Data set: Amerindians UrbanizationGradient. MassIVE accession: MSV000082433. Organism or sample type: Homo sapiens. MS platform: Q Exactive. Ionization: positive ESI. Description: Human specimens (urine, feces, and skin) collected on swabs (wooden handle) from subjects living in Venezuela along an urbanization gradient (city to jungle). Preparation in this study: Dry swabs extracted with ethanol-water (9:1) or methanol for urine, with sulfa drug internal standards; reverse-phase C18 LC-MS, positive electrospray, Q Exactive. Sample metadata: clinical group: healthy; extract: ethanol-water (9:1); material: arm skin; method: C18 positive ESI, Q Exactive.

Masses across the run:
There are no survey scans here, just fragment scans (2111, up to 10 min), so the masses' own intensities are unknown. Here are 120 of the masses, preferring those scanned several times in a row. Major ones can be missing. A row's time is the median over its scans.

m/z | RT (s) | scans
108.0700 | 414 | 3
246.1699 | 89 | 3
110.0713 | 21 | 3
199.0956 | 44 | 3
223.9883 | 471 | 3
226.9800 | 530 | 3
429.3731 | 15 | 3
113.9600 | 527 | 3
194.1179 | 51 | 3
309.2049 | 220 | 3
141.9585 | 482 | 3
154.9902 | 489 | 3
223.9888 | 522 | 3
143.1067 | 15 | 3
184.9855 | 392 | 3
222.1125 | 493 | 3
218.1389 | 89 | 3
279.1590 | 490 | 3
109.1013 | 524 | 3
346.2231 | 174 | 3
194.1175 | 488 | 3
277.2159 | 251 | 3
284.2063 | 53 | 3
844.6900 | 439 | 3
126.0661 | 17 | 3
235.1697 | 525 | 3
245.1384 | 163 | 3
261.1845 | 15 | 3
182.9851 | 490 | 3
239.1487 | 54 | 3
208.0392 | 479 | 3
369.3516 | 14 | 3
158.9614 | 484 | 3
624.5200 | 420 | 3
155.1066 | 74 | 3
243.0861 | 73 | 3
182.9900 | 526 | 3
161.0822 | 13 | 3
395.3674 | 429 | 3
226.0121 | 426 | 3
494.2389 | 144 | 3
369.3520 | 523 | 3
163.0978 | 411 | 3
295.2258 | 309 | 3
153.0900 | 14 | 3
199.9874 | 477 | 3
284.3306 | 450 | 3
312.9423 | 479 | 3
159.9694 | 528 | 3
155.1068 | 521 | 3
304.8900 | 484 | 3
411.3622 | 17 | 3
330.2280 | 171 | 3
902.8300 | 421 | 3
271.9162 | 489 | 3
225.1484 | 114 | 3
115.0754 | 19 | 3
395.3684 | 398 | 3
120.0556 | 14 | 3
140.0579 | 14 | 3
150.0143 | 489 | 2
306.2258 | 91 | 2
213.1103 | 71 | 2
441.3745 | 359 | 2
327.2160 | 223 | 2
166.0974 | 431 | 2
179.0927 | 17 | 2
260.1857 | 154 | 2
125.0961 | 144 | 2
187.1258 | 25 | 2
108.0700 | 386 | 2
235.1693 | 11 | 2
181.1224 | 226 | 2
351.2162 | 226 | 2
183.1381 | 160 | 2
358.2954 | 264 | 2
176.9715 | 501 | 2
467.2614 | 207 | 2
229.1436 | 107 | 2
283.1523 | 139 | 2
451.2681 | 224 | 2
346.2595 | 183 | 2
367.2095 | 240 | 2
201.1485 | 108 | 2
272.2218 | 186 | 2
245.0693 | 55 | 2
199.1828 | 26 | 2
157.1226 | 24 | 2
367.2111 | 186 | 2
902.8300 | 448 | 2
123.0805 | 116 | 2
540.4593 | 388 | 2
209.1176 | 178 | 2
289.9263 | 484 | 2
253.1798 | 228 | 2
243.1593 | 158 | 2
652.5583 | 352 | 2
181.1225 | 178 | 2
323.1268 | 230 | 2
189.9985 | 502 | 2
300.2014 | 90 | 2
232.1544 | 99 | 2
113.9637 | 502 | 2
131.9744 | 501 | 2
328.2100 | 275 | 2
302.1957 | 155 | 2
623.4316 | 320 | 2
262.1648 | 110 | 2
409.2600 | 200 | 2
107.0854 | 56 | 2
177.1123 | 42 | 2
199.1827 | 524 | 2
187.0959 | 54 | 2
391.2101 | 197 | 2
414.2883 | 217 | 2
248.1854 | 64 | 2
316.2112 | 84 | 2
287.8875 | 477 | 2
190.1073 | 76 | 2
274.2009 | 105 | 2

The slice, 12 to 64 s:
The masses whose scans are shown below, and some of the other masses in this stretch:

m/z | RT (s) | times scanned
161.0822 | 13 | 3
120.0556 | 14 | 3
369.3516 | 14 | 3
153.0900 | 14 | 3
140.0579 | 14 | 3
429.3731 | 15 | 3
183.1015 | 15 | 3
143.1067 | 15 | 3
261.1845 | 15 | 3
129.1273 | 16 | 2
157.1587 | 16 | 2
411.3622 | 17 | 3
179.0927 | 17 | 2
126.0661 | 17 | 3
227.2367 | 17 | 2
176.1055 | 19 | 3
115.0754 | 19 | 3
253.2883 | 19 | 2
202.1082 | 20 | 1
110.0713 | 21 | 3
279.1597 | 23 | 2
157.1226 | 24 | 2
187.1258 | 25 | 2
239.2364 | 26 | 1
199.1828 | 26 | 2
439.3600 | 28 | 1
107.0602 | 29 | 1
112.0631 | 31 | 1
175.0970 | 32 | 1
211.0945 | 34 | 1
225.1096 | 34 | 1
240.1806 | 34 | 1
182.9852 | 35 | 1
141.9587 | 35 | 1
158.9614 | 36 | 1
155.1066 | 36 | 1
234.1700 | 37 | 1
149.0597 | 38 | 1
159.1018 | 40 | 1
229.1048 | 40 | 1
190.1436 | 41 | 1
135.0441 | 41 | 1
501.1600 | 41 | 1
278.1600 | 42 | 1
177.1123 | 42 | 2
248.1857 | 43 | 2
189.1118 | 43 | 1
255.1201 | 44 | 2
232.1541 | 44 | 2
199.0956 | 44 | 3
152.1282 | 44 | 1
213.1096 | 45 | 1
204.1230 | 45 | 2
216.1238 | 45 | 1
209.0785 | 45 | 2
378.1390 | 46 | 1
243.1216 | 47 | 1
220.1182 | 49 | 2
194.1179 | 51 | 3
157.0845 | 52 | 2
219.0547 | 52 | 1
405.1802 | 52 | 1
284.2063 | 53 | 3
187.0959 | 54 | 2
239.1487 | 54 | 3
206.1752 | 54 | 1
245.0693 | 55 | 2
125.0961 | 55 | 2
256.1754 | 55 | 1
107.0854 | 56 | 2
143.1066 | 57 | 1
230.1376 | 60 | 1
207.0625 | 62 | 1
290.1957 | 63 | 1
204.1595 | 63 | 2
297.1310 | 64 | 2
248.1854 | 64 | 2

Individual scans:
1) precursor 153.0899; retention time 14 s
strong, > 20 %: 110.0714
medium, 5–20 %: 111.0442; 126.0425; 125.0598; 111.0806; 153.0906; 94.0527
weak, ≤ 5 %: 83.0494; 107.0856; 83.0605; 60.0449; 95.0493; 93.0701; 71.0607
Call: Ion C9H13O2+, likely [M+H]+ of C9H12O2; structure open.

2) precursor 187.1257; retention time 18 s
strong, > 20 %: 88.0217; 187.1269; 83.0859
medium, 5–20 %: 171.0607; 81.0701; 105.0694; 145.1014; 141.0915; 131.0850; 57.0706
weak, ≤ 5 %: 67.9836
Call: [M+H]+ of C9H18N2S; best candidate, uncertain: 3-cyclohexyl-1,1-dimethylthiourea, CN(C)C(=S)NC1CCCCC1. Confidence 0.63.
Ranked candidates for C9H18N2S [M+H]+: 3-cyclohexyl-1,1-dimethylthiourea, CN(C)C(=S)NC1CCCCC1 0.63; not listed 0.37
Peaks: 57.0706 = C4H9+ (loss of C5H10N2S); 81.0701 = C6H9+ (loss of C3H10N2S); 83.0859 = C6H11+ (loss of C3H8N2S); 88.0217 = C3H6NS+ (loss of C6H13N); 187.1269 = C9H19N2S+ precursor

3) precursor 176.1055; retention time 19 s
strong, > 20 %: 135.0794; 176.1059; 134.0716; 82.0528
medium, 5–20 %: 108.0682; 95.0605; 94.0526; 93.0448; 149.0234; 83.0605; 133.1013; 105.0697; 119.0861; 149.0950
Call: By mass alone: 105.0697 C8H9+. Formula: undetermined. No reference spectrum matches.

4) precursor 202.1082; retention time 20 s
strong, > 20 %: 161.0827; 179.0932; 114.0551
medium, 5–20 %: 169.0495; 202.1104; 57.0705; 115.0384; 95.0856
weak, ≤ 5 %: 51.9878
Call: Composition C10H12N5+; not identified further. Much of the strong signal is not assigned to this ion.

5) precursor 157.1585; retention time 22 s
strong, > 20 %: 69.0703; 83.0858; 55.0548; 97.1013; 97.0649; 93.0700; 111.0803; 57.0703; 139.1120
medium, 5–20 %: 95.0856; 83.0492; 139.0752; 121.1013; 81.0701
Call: Ion C10H21O+, likely [M+H]+ of C10H20O; structure open. Confidence 1.00.
Peaks: 55.0548 = C4H7+ (loss of C6H14O); 57.0703 = C4H9+ (loss of C6H12O); 69.0703 = C5H9+ (loss of C5H12O); 81.0701 = C6H9+; 83.0858 = C6H11+ (loss of C4H10O); 95.0856 = C7H11+; 97.1013 = C7H13+ (loss of C3H8O)

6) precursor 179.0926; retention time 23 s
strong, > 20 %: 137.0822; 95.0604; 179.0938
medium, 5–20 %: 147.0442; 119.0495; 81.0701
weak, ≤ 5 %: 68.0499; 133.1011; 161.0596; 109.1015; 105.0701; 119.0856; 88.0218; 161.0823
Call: Ion formula probably C8H11N4O+. This scan alone may not settle the call. Confidence 0.73.
Peaks: 81.0701 = C6H9+ (loss of C2H2N4O); 95.0604 = C5H7N2+ (loss of C3H4N2O); 137.0822 = C6H9N4+ (loss of C2H2O); 179.0938 = C8H11N4O+ precursor

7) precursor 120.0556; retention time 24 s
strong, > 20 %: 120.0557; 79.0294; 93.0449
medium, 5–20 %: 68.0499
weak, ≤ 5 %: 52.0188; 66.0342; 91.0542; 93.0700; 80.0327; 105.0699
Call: Composition C6H6N3+; not identified further. Confidence 1.00.
Peaks: 52.0188 = C3H2N+ (loss of C3H4N2); 66.0342 = C4H4N+ (loss of C2H2N2); 79.0294 = C4H3N2+ (loss of C2H3N); 93.0449 = C5H5N2+ (loss of HCN); 120.0557 = C6H6N3+ precursor

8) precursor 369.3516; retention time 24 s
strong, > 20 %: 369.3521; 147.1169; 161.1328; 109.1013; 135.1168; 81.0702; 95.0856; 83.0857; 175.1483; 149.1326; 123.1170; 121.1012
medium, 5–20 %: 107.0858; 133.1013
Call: Composition C27H45+; not identified further. Confidence 1.00.
Peaks: 81.0702 = C6H9+; 83.0857 = C6H11+; 95.0856 = C7H11+; 107.0858 = C8H11+; 109.1013 = C8H13+; 123.1170 = C9H15+; 135.1168 = C10H15+; 147.1169 = C11H15+; 149.1326 = C11H17+; 161.1328 = C12H17+; 175.1483 = C13H19+ (loss of C14H26); 369.3521 = C27H45+ precursor

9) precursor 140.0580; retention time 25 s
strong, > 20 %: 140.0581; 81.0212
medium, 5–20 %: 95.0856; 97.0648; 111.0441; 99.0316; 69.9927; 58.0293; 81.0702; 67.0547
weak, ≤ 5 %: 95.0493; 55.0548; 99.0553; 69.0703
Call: By mass alone: 99.0553 C4H7N2O+, 67.0547 C5H7+. Formula: undetermined. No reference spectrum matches.

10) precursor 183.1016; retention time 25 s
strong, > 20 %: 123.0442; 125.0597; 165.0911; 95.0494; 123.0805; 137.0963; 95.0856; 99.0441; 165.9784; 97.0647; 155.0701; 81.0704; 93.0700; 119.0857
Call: Composition C10H15O3+; not identified further. Confidence 1.00.
Peaks: 81.0704 = C6H9+ (loss of C4H6O3); 93.0700 = C7H9+ (loss of C3H6O3); 95.0494 = C6H7O+ (loss of C4H8O2); 95.0856 = C7H11+ (loss of C3H4O3); 97.0647 = C6H9O+ (loss of C4H6O2); 99.0441 = C5H7O2+ (loss of C5H8O); 119.0857 = C9H11+ (loss of CH2O2 + H2O); 123.0442 = C7H7O2+ (loss of C3H8O); 125.0597 = C7H9O2+ (loss of C3H6O); 137.0963 = C9H13O+ (loss of CH2O2); 155.0701 = C8H11O3+ (loss of C2H4); 165.0911 = C10H13O2+ (loss of H2O)

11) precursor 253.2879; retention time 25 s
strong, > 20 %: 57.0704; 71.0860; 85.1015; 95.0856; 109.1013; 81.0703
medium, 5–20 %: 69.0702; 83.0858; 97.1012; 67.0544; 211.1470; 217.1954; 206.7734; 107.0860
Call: Composition C18H37+; not identified further. Confidence 1.00.
Peaks: 57.0704 = C4H9+ (loss of C14H28); 69.0702 = C5H9+ (loss of C13H28); 71.0860 = C5H11+ (loss of C13H26); 83.0858 = C6H11+ (loss of C12H26); 85.1015 = C6H13+ (loss of C12H24); 97.1012 = C7H13+ (loss of C11H24)

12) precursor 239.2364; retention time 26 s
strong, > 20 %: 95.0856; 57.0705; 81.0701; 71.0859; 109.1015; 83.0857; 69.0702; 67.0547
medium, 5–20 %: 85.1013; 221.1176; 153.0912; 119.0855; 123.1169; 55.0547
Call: Composition C16H31O+; not identified further. Confidence 1.00. Likely class: Fatty Acyls.
Peaks: 55.0547 = C4H7+ (loss of C12H24O); 57.0705 = C4H9+ (loss of C12H22O); 67.0547 = C5H7+ (loss of C11H24O); 69.0702 = C5H9+ (loss of C11H22O); 71.0859 = C5H11+ (loss of C11H20O); 81.0701 = C6H9+ (loss of C10H22O); 83.0857 = C6H11+ (loss of C10H20O); 85.1013 = C6H13+ (loss of C10H18O); 95.0856 = C7H11+ (loss of C9H20O); 109.1015 = C8H13+ (loss of C8H18O); 123.1169 = C9H15+ (loss of C7H16O)

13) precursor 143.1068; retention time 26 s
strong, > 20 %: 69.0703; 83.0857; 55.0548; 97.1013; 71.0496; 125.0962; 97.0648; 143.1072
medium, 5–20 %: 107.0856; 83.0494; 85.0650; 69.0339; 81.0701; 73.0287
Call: Ion C8H15O2+, likely [M+H]+ of C8H14O2; structure open. Confidence 0.81.
Ranked candidates for C8H14O2 [M+H]+: CCCC1CCCC(=O)O1 0.10; not listed 0.90
Peaks: 55.0548 = C4H7+ (loss of C4H8O2); 69.0339 = C4H5O+ (loss of C4H10O); 69.0703 = C5H9+ (loss of C3H6O2); 71.0496 = C4H7O+ (loss of C4H8O); 73.0287 = C3H5O2+ (loss of C5H10); 81.0701 = C6H9+ (loss of C2H6O2); 83.0494 = C5H7O+ (loss of C3H8O); 83.0857 = C6H11+ (loss of C2H4O2); 85.0650 = C5H9O+ (loss of C3H6O); 97.0648 = C6H9O+ (loss of C2H6O); 97.1013 = C7H13+ (loss of CH2O2); 107.0856 = C8H11+ (loss of 2 H2O); 143.1072 = C8H15O2+ precursor

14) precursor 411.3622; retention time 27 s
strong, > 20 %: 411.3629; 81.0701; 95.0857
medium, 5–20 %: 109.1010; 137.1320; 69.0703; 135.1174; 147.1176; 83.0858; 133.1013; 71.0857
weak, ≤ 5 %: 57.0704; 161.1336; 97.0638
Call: Composition C29H47O+; not identified further. Confidence 1.00. Likely class: Steroids and steroid derivatives.
Ranked candidates for C29H46O [M+H]+: Stigmasta-3,5-dien-7-one, CCC(CCC(C)C1CCC2C3C(=O)C=C4C=CCCC4(C)C3CCC12C)C(C)C 0.14; CCC(CCC(C)C1CCC2C3CC(=O)C4=CC=CCC4(C)C3CCC12C)C(C)C 0.04; Stigmasta-4,6-dien-3-one, CCC(CCC(C)C1CCC2C3C=CC4=CC(=O)CCC4(C)C3CCC12C)C(C)C 0.03; not listed 0.79
Peaks: 57.0704 = C4H9+; 69.0703 = C5H9+; 71.0857 = C5H11+; 81.0701 = C6H9+; 83.0858 = C6H11+; 95.0857 = C7H11+; 109.1010 = C8H13+; 135.1174 = C10H15+; 137.1320 = C10H17+; 147.1176 = C11H15+; 161.1336 = C12H17+; 411.3629 = C29H47O+ precursor

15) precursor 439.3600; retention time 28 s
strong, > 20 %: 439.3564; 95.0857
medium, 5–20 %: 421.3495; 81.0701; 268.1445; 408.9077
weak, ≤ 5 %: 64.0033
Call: Ion formula probably C30H47O2+. This scan alone may not settle the call. Confidence 0.82.
Peaks: 81.0701 = C6H9+; 95.0857 = C7H11+; 421.3495 = C30H45O+ (loss of H2O); 439.3564 = C30H47O2+ precursor

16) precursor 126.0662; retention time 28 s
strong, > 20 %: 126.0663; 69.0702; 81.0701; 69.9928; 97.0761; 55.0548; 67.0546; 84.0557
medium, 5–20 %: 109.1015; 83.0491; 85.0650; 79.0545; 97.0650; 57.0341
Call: Composition C5H8N3O+; not identified further. This scan alone may not settle the call.

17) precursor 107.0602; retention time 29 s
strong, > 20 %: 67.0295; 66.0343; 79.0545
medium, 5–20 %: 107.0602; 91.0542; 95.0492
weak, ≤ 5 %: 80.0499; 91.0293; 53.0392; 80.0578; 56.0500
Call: Composition C6H7N2+; not identified further. Confidence 1.00.
Peaks: 66.0343 = C4H4N+ (loss of C2H3N); 67.0295 = C3H3N2+ (loss of C3H4); 80.0499 = C5H6N+ (loss of HCN); 91.0293 = C5H3N2+ (loss of CH4); 107.0602 = C6H7N2+ precursor

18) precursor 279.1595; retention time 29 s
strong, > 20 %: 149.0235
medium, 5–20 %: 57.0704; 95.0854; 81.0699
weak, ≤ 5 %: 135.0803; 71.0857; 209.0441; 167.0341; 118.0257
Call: Ion C16H23O4+, likely [M+H]+ of C16H22O4; structure open. Confidence 0.96.
Peaks: 57.0704 = C4H9+; 81.0699 = C6H9+ (loss of C10H14O4); 95.0854 = C7H11+ (loss of C9H12O4); 149.0235 = C8H5O3+ (loss of C8H18O)

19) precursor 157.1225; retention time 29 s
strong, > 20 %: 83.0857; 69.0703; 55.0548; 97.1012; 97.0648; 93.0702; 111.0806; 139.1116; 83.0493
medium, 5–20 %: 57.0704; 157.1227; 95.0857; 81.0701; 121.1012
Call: Ion C9H17O2+, likely [M+H]+ of C9H16O2; structure open. Confidence 0.97.
Ranked candidates for C9H16O2 [M+H]+: Hept-trans-2-en-1-yl acetate, CCCCC=CCOC(C)=O 0.07; hex-2-en-1-yl propanoate, CCCC=CCOC(=O)CC 0.06; Delta-nonalactone, CCCCC1CCCC(=O)O1 0.04; Allyl hexanoate, C=CCOC(=O)CCCCC 0.03; not listed 0.80
Peaks: 55.0548 = C4H7+ (loss of C5H10O2); 57.0704 = C4H9+ (loss of C5H8O2); 69.0703 = C5H9+ (loss of C4H8O2); 81.0701 = C6H9+ (loss of C3H8O2); 83.0493 = C5H7O+ (loss of C4H10O); 83.0857 = C6H11+ (loss of C3H6O2); 93.0702 = C7H9+; 95.0857 = C7H11+ (loss of C2H6O2); 97.0648 = C6H9O+ (loss of C3H8O); 97.1012 = C7H13+ (loss of C2H4O2); 111.0806 = C7H11O+ (loss of C2H6O); 139.1116 = C9H15O+ (loss of H2O); 157.1227 = C9H17O2+ precursor

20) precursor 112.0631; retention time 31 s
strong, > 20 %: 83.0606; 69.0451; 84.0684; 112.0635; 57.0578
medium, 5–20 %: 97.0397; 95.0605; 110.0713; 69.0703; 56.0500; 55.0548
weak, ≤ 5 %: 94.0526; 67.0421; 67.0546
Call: Mass differences fit CO to 84.0684. By mass alone: 97.0397 C4H5N2O+, 95.0605 C5H7N2+, 83.0606 C4H7N2+, 69.0451 C3H5N2+, 56.0500 C3H6N+, 55.0548 C4H7+. Formula: undetermined. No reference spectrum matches.

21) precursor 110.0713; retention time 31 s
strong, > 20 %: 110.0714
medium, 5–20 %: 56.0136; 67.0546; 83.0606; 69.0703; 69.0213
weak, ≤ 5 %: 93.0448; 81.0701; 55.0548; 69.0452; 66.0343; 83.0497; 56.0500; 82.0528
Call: Ion C5H8N3+, likely [M+H]+ of C5H7N3; structure open.

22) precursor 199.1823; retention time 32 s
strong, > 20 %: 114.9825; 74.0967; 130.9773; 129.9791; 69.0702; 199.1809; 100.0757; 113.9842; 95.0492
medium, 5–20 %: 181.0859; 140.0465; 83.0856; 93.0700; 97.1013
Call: By mass alone: 97.1013 C7H13+, 83.0856 C6H11+, 74.0967 C4H12N+, 69.0702 C5H9+. Formula: undetermined. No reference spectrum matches.

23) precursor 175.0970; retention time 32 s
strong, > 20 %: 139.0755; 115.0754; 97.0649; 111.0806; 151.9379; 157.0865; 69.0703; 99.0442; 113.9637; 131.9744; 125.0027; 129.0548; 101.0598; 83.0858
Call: Ion C8H15O4+, likely [M+H]+ of C8H14O4; structure open. Confidence 0.86.
Peaks: 69.0703 = C5H9+ (loss of C3H6O4); 83.0858 = C6H11+ (loss of C2H4O4); 97.0649 = C6H9O+ (loss of C2H6O3); 99.0442 = C5H7O2+ (loss of C3H8O2); 101.0598 = C5H9O2+ (loss of C3H6O2); 111.0806 = C7H11O+ (loss of CH2O2 + H2O); 115.0754 = C6H11O2+ (loss of C2H4O2); 129.0548 = C6H9O3+ (loss of C2H6O); 139.0755 = C8H11O2+ (loss of 2 H2O); 157.0865 = C8H13O3+ (loss of H2O)

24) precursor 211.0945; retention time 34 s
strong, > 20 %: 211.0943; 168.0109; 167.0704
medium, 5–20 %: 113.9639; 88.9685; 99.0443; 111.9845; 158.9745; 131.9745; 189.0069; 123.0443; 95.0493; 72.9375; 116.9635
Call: Ion formula probably C9H16NaO4+. This spectrum alone may not be enough to confirm it.

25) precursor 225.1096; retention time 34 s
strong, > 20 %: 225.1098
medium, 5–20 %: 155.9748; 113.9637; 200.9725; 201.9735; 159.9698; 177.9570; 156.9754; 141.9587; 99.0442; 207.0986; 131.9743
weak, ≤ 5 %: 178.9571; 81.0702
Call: Mass differences fit H2O to 207.0986. By mass alone: 81.0702 C6H9+. Formula: undetermined. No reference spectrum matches.

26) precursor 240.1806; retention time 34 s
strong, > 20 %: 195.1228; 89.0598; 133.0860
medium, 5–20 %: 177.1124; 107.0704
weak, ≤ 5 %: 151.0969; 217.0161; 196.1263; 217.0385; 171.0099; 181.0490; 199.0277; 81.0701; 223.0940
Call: [M+NH4]+ of C10H22O5, probably 3,6,9,12-Tetraoxatetradecan-1-ol, CCOCCOCCOCCOCCO. Confidence 0.73.
Ranked candidates for C10H22O5 [M+NH4]+: 3,6,9,12-Tetraoxatetradecan-1-ol, CCOCCOCCOCCOCCO 0.73; not listed 0.27
Peaks: 89.0598 = C4H9O2+; 107.0704 = C4H11O3+ (piece *OCCOCCO); 151.0969 = C6H15O4+ (piece *OCCOCCOCCO); 177.1124 = C8H17O4+; 195.1228 = C8H19O5+ (loss of C2H7N)

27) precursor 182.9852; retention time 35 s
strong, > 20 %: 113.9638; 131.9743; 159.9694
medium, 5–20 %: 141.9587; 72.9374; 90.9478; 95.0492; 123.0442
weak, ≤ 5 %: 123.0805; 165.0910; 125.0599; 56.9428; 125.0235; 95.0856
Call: Reads as inorganic or metal-containing ion. Confidence 0.80.

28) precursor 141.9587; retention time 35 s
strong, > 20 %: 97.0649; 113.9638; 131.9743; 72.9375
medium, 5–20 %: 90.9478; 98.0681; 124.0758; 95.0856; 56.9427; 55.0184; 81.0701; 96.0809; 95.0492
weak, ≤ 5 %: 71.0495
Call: Probably not a sample metabolite as such: iron adduct ion, FeC3H4NO2+. Confidence 0.97.

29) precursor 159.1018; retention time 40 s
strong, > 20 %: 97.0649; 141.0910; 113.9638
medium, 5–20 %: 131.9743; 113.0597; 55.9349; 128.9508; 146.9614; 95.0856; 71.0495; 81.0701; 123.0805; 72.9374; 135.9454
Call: Ion C8H15O3+, likely [M+H]+ of C8H14O3; structure open. Confidence 0.98.
Peaks: 71.0495 = C4H7O+ (loss of C4H8O2); 81.0701 = C6H9+ (loss of C2H6O3); 95.0856 = C7H11+ (loss of CH2O2 + H2O); 97.0649 = C6H9O+ (loss of C2H6O2); 113.0597 = C6H9O2+ (loss of C2H6O); 141.0910 = C8H13O2+ (loss of H2O)

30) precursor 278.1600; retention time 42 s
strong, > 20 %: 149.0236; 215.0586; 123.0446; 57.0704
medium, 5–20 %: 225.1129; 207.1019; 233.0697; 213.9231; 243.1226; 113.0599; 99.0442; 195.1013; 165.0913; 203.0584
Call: Ion C12H24NO6+, likely [M+NH4]+ of C12H20O6; structure open. Confidence 0.93.
Peaks: 57.0704 = C4H9+; 99.0442 = C5H7O2+ (loss of C7H17NO4); 113.0599 = C6H9O2+ (loss of C6H15NO4); 123.0446 = C7H7O2+; 149.0236 = C8H5O3+; 165.0913 = C10H13O2+; 195.1013 = C11H15O3+; 207.1019 = C12H15O3+; 225.1129 = C12H17O4+ (loss of 2 H2O + NH3); 243.1226 = C12H19O5+ (loss of H2O + NH3)

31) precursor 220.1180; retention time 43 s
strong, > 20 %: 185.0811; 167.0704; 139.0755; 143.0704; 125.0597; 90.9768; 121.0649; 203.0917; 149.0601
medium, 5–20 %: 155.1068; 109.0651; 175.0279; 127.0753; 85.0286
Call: Ion C9H18NO5+, likely [M+NH4]+ of C9H14O5; structure open. Confidence 0.97.
Ranked candidates for C9H14O5 [M+NH4]+: 3-hydroxy-4-(6-oxooxan-2-yl)butanoic acid, O=C(O)CC(O)CC1CCCC(=O)O1 0.04; 4-oxononanedioic acid, O=C(O)CCCCC(=O)CCC(=O)O 0.04; O=C(O)CCC1CCC(CC(=O)O)O1 (in silico) 0.03; not listed 0.89
Peaks: 85.0286 = C4H5O2+ (loss of C5H13NO3); 109.0651 = C7H9O+; 121.0649 = C8H9O+; 125.0597 = C7H9O2+; 127.0753 = C7H11O2+ (loss of C2H7NO3); 139.0755 = C8H11O2+; 143.0704 = C7H11O3+ (loss of C2H7NO2); 149.0601 = C9H9O2+; 167.0704 = C9H11O3+ (loss of 2 H2O + NH3); 185.0811 = C9H13O4+ (loss of H2O + NH3); 203.0917 = C9H15O5+ (loss of NH3)

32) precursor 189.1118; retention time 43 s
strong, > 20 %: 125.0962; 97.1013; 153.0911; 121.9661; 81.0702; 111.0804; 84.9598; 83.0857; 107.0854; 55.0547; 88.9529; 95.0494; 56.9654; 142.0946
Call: Ion C9H17O4+, likely [M+H]+ of C9H16O4; structure open. Confidence 0.91.
Peaks: 55.0547 = C4H7+ (loss of C5H10O4); 81.0702 = C6H9+ (loss of C3H8O4); 83.0857 = C6H11+ (loss of C3H6O4); 95.0494 = C6H7O+; 97.1013 = C7H13+ (loss of C2H4O4); 107.0854 = C8H11+; 111.0804 = C7H11O+ (loss of C2H6O3); 153.0911 = C9H13O2+ (loss of 2 H2O)

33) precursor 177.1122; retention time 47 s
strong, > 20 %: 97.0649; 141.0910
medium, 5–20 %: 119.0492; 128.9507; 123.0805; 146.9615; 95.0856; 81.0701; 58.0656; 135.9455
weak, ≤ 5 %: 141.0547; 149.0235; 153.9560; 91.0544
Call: Ion C8H17O4+, likely [M+H]+ of C8H16O4; structure open. Confidence 0.95.
Ranked candidates for C8H16O4 [M+H]+: CC(O)C1(O)CCC(O)OC1C (in silico) 0.18; 2,3-Dihydropyrenophorolic acid, CC(O)CCC(O)CCC(=O)O 0.04; not listed 0.78
Peaks: 81.0701 = C6H9+; 95.0856 = C7H11+; 97.0649 = C6H9O+; 141.0910 = C8H13O2+ (loss of 2 H2O)

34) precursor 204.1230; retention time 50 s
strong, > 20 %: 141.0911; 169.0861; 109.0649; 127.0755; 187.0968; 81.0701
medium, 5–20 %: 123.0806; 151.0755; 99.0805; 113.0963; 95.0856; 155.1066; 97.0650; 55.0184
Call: Ion C9H18NO4+, likely [M+NH4]+ of C9H14O4; structure open. Confidence 0.99.
Peaks: 55.0184 = C3H3O+ (loss of C6H15NO3); 81.0701 = C6H9+ (loss of C3H9NO4); 95.0856 = C7H11+ (loss of C2H7NO4); 97.0650 = C6H9O+ (loss of C3H9NO3); 99.0805 = C6H11O+ (loss of C3H7NO3); 109.0649 = C7H9O+; 113.0963 = C7H13O+ (loss of C2H5NO3); 127.0755 = C7H11O2+ (loss of C2H7NO2); 141.0911 = C8H13O2+ (loss of CH5NO2); 151.0755 = C9H11O2+ (loss of 2 H2O + NH3); 169.0861 = C9H13O3+ (loss of H2O + NH3); 187.0968 = C9H15O4+ (loss of NH3)

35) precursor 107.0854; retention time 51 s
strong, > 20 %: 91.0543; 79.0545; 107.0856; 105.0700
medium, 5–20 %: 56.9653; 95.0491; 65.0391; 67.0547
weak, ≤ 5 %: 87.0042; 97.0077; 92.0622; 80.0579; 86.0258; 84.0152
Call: Composition C8H11+; not identified further. Confidence 1.00.
Ranked candidates for C8H12O [M+H-H2O]+: 2,5-dimethylcyclohexa-2,4-dien-1-ol, CC1=CC=C(C)C(O)C1 0.07; 1,5-dimethylcyclohexa-2,4-dien-1-ol, CC1=CC=CC(C)(O)C1 0.06; 1,4-dimethylcyclohexa-2,4-dien-1-ol, CC1=CCC(C)(O)C=C1 0.05; not listed 0.82
Peaks: 65.0391 = C5H5+ (loss of C3H6); 67.0547 = C5H7+ (loss of C3H4); 79.0545 = C6H7+ (loss of C2H4); 91.0543 = C7H7+ (loss of CH4); 107.0856 = C8H11+ precursor

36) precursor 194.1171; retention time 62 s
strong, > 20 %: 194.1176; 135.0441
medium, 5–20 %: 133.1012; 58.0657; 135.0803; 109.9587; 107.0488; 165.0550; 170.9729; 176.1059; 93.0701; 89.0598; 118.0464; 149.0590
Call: Composition C11H16NO2+; not identified further. Confidence 1.00.
Peaks: 58.0657 = C3H8N+ (loss of C8H8O2); 93.0701 = C7H9+ (loss of C4H7NO2); 107.0488 = C7H7O+ (loss of C4H9NO); 135.0441 = C8H7O2+ (loss of C3H9N); 135.0803 = C9H11O+ (loss of C2H5NO); 149.0590 = C9H9O2+ (loss of C2H7N); 194.1176 = C11H16NO2+ precursor

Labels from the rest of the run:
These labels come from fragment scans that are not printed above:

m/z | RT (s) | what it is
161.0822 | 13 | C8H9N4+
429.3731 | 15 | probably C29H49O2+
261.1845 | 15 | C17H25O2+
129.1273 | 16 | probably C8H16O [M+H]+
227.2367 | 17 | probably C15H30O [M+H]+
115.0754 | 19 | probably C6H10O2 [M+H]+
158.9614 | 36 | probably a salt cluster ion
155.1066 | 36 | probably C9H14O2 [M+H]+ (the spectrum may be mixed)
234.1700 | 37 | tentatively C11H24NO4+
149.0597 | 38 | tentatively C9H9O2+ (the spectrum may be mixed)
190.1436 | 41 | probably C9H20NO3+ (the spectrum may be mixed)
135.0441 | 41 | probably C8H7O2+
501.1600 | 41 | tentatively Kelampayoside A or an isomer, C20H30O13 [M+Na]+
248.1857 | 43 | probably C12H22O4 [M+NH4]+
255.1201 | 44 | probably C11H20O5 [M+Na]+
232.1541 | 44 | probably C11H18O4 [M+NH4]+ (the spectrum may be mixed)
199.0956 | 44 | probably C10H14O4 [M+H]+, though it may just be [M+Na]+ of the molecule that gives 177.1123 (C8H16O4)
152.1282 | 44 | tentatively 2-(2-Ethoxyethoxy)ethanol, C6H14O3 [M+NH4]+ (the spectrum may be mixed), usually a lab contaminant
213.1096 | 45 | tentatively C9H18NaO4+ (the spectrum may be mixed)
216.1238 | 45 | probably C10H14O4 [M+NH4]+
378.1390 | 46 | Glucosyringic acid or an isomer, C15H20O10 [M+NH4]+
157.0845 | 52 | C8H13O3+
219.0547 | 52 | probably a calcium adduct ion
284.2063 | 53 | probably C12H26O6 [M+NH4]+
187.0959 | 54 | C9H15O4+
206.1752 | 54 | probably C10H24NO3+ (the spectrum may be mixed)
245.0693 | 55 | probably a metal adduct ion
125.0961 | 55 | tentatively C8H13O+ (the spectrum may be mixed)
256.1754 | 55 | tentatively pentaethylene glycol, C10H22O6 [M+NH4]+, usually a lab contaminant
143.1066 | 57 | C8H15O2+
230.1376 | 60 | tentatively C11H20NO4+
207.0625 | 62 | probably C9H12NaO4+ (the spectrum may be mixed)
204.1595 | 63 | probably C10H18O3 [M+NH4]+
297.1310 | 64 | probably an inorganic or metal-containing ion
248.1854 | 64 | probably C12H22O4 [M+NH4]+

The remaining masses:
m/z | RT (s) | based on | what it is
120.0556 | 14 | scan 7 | C6H6N3+
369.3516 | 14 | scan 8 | C27H45+
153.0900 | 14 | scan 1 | probably C9H12O2 [M+H]+
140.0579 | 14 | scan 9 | not assigned
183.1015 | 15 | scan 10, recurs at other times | C10H15O3+ (perhaps background, or a peak's tail)
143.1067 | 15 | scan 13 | probably C8H14O2 [M+H]+
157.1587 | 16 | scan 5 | probably C10H20O [M+H]+
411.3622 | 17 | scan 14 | C29H47O+
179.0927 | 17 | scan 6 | tentatively C8H11N4O+
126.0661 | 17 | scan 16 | probably C5H8N3O+
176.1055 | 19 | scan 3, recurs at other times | not assigned (perhaps background, or a peak's tail)
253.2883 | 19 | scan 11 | C18H37+
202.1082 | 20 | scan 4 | probably C10H12N5+ (the spectrum may be mixed)
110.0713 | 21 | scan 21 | probably C5H7N3 [M+H]+
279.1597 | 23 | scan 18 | probably C16H22O4 [M+H]+
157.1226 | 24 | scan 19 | probably C9H16O2 [M+H]+
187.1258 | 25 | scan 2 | tentatively 3-cyclohexyl-1,1-dimethylthiourea, C9H18N2S [M+H]+
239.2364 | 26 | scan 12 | C16H31O+
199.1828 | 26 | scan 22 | not assigned
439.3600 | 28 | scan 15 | tentatively C30H47O2+
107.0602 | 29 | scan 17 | C6H7N2+
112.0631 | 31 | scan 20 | not assigned
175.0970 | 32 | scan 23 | probably C8H14O4 [M+H]+
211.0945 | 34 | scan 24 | tentatively C9H16NaO4+
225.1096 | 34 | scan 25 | not assigned
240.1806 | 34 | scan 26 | likely 3,6,9,12-Tetraoxatetradecan-1-ol, C10H22O5 [M+NH4]+, usually a lab contaminant
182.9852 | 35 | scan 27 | probably an inorganic or metal-containing ion
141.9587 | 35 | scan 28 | probably an iron adduct ion
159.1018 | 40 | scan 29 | probably C8H14O3 [M+H]+
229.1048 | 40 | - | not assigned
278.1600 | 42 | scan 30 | probably C12H20O6 [M+NH4]+
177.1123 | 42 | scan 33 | probably C8H16O4 [M+H]+
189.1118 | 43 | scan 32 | probably C9H16O4 [M+H]+
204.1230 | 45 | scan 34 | probably C9H14O4 [M+NH4]+
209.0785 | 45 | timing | probably [M+Na]+ of the molecule that gives 204.1230 (C9H14O4)
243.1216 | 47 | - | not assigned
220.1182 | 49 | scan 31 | probably C9H14O5 [M+NH4]+
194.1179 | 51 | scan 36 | C11H16NO2+
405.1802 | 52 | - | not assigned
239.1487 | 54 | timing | probably [M+H]+ of the molecule that gives 256.1754 (tentatively pentaethylene glycol), usually a lab contaminant
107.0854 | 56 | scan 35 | C8H11+
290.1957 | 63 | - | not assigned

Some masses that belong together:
- At 45 s, 2 masses probably come from one molecule, C9H14O4: 204.1230 [M+NH4]+ and 209.0785 [M+Na]+.
- At 55 s, 2 masses probably come from one molecule, tentatively pentaethylene glycol (C10H22O6), usually a lab contaminant: 256.1754 [M+NH4]+ and 239.1487 [M+H]+.